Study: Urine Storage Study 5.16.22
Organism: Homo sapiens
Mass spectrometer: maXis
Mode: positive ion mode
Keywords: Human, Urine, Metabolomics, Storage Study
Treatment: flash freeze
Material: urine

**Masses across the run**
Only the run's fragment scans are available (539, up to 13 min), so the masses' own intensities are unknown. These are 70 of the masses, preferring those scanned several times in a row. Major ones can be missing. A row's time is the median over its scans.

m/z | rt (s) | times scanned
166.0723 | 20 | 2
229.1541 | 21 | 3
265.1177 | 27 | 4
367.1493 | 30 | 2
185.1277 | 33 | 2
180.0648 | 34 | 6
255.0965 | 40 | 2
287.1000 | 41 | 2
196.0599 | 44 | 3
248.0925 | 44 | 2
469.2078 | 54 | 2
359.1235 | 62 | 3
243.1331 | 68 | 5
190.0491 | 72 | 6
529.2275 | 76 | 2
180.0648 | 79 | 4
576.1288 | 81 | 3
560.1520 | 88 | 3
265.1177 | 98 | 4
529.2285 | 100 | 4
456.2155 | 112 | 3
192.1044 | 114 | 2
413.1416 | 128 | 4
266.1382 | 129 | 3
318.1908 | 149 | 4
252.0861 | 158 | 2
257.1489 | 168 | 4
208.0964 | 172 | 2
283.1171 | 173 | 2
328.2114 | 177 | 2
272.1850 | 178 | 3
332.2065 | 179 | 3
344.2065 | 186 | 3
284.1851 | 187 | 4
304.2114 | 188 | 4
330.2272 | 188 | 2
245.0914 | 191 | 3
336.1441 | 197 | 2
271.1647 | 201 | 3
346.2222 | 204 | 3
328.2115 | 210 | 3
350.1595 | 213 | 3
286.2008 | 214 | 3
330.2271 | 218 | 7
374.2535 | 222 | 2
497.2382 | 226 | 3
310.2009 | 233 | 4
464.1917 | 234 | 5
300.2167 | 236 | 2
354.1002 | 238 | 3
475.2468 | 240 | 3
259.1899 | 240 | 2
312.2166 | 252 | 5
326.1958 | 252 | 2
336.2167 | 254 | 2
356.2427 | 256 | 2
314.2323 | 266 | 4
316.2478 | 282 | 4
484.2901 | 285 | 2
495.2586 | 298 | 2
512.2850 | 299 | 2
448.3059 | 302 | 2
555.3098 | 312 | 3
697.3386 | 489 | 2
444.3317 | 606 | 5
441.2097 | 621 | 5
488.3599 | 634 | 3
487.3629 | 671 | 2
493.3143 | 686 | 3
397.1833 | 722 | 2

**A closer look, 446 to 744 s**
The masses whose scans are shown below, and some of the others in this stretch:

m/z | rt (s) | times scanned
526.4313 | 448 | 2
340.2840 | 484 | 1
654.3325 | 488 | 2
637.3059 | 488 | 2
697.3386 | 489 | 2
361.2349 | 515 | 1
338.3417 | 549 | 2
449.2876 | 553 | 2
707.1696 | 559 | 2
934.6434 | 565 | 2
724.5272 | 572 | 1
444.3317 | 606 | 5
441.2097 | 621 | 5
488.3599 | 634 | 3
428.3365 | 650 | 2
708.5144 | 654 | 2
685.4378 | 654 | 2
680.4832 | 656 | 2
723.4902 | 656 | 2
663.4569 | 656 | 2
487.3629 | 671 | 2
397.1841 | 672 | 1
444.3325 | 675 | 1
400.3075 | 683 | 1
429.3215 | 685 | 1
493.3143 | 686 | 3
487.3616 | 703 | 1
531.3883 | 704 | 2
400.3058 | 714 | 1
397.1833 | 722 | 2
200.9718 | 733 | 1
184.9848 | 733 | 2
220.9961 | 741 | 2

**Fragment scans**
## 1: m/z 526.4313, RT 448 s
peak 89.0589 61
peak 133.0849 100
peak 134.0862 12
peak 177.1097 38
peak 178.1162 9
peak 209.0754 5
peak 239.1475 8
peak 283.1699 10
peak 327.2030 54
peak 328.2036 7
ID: C27H60NO8+; most likely C27H56O8 as [M+NH4]+. No structure assigned. Class: Organooxygen compounds.
Peak formulas, by exact mass: m/z 239.1475 C10H23O6+
Structure candidates for C27H56O8 [M+NH4]+, most likely first: CCCCCCCCCCCCCOCCOCCOCCOCCOCCOCCOCCO 0.19; CCCCCCCCCCCC(C)OCCOCCOCCOCCOCCOCCOCCO (in silico) 0.10; none of these 0.71

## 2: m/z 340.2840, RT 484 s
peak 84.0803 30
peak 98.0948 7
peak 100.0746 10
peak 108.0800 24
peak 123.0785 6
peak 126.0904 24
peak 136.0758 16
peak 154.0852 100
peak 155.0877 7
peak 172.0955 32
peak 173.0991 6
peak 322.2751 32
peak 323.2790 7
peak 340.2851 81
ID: C20H38NO3+; most likely C20H37NO3 as [M+H]+. No structure assigned.
Peak formulas, by exact mass: m/z 340.2851 precursor; m/z 172.0955 C8H14NO3+; m/z 154.0852 C8H12NO2+; m/z 136.0758 C8H10NO+; m/z 126.0904 C7H12NO+; m/z 123.0785 C8H11O+; m/z 108.0800 C7H10N+; m/z 100.0746 C5H10NO+; m/z 98.0948 C6H12N+; m/z 84.0803 C5H10N+

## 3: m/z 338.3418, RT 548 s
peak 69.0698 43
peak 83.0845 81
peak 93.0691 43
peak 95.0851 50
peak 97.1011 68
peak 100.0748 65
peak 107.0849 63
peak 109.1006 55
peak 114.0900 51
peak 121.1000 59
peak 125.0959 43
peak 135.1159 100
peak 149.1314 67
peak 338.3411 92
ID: Composition C22H44NO+; not identified further. Class: Fatty Acyls.
Peak formulas, by exact mass: m/z 338.3411 precursor; m/z 149.1314 C11H17+; m/z 135.1159 C10H15+; m/z 125.0959 C8H13O+; m/z 121.1000 C9H13+; m/z 114.0900 C6H12NO+; m/z 109.1006 C8H13+; m/z 107.0849 C8H11+; m/z 100.0748 C5H10NO+; m/z 97.1011 C7H13+; m/z 95.0851 C7H11+; m/z 93.0691 C7H9+; m/z 83.0845 C6H11+; m/z 69.0698 C5H9+

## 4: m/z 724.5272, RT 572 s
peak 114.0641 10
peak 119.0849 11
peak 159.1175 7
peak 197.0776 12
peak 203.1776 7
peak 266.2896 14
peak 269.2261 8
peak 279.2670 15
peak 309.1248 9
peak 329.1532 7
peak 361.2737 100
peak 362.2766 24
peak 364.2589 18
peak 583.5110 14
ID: C41H75NO7P+; most likely C41H74NO7P as [M+H]+. No structure assigned. Class: Glycerophospholipids.
Peak formulas, by exact mass: m/z 329.1532 C23H21O2+; m/z 279.2670 C19H35O+; m/z 269.2261 C20H29+; m/z 203.1776 C15H23+; m/z 119.0849 C9H11+

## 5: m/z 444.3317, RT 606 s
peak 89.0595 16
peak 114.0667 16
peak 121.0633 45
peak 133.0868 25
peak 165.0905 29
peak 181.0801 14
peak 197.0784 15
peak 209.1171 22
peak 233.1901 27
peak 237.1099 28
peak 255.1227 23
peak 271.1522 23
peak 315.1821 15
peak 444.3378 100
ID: Composition C24H46NO6+; not identified further.
Peak formulas, by exact mass: m/z 271.1522 C14H23O5+; m/z 237.1099 C13H17O4+; m/z 233.1901 C16H25O+; m/z 209.1171 C12H17O3+; m/z 197.0784 C10H13O4+; m/z 165.0905 C10H13O2+; m/z 121.0633 C8H9O+

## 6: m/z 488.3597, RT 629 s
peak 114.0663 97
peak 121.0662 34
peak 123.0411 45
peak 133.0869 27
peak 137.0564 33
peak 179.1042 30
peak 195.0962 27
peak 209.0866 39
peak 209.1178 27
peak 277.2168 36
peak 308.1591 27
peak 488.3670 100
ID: Ion formula probably C26H50NO7+. A better scan would help confirm this.
Peak formulas, by exact mass: m/z 209.1178 C15H15N+•; m/z 179.1042 C11H15O2+

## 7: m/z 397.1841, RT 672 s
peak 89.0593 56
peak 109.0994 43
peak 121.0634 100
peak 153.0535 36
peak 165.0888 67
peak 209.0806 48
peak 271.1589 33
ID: Ion formula probably C18H30NaO8+. A better scan would help confirm this.
Peak formulas, by exact mass: m/z 209.0806 C11H13O4+; m/z 165.0888 C10H13O2+; m/z 153.0535 C8H9O3+; m/z 121.0634 C8H9O+; m/z 109.0994 C8H13+; m/z 89.0593 C4H9O2+
Structure candidates for C18H30O8 [M+Na]+, most likely first: tetraethyl hexane-1,1,6,6-tetracarboxylate, CCOC(=O)C(CCCCC(C(=O)OCC)C(=O)OCC)C(=O)OCC 0.27; none of these 0.73

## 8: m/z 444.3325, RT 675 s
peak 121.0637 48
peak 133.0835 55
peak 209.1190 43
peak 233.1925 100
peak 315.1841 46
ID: Ion formula probably C24H46NO6+. A better scan would help confirm this.

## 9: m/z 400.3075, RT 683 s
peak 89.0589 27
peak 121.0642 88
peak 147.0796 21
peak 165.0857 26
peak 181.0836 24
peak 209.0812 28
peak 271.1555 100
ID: Composition C22H42NO5+; not identified further.
Peak formulas, by exact mass: m/z 181.0836 C10H13O3+; m/z 147.0796 C10H11O+; m/z 121.0642 C8H9O+

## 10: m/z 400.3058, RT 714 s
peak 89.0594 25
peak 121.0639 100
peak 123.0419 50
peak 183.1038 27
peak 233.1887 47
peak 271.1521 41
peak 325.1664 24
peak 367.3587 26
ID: Ion formula probably C22H42NO5+.
Peak formulas, by exact mass: m/z 271.1521 C14H23O5+; m/z 183.1038 C13H13N+•; m/z 121.0639 C8H9O+

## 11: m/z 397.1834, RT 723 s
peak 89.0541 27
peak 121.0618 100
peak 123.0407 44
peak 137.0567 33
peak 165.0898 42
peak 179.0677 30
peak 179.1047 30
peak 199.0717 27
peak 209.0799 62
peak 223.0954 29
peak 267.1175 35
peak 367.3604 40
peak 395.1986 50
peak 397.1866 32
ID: C18H30NaO8+; most likely C18H30O8 as [M+Na]+. No structure assigned. A better scan would help confirm this.
Peak formulas, by exact mass: m/z 267.1175 C12H20NaO5+; m/z 223.0954 C12H15O4+; m/z 209.0799 C11H13O4+; m/z 179.1047 C11H15O2+; m/z 165.0898 C10H13O2+; m/z 137.0567 C6H10NaO2+; m/z 123.0407 C5H8NaO2+; m/z 121.0618 C6H10NaO+

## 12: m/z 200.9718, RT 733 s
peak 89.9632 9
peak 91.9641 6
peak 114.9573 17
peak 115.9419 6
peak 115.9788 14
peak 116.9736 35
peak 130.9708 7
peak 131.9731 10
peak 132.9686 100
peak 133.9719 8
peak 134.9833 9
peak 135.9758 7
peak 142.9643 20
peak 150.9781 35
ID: Reads as inorganic or metal-containing ion.

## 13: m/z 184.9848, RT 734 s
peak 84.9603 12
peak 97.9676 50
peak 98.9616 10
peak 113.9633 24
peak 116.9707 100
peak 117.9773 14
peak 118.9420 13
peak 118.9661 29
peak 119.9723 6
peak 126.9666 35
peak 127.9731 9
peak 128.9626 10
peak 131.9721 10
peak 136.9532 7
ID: Reads as inorganic or metal-containing ion.

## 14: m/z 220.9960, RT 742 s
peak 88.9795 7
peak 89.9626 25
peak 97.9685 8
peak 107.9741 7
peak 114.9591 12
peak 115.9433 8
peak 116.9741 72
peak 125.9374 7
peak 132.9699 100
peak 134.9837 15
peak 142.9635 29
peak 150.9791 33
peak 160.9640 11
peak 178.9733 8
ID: Reads as inorganic or metal-containing ion.

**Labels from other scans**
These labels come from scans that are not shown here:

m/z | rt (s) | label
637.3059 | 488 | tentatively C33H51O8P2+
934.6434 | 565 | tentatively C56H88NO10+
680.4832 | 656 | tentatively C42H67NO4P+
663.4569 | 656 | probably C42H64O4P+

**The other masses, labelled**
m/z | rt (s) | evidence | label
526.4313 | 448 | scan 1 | probably C27H56O8 [M+NH4]+
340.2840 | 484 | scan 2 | probably C20H37NO3 [M+H]+
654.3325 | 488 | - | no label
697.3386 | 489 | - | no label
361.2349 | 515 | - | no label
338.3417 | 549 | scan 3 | C22H44NO+
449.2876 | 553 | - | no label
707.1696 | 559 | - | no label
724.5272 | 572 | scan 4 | probably C41H74NO7P [M+H]+
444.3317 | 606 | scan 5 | C24H46NO6+
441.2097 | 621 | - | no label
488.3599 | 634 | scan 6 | tentatively C26H50NO7+
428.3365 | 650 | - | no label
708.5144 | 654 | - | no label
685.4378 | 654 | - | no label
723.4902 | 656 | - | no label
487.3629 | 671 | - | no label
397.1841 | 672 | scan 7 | tentatively C18H30NaO8+
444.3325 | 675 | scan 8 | tentatively C24H46NO6+
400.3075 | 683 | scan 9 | C22H42NO5+
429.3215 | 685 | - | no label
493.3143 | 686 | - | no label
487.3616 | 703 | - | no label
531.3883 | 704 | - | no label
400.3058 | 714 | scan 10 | tentatively C22H42NO5+
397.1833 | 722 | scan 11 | probably C18H30O8 [M+Na]+
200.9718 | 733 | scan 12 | probably an inorganic or metal-containing ion
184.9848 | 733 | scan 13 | probably an inorganic or metal-containing ion
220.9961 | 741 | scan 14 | probably an inorganic or metal-containing ion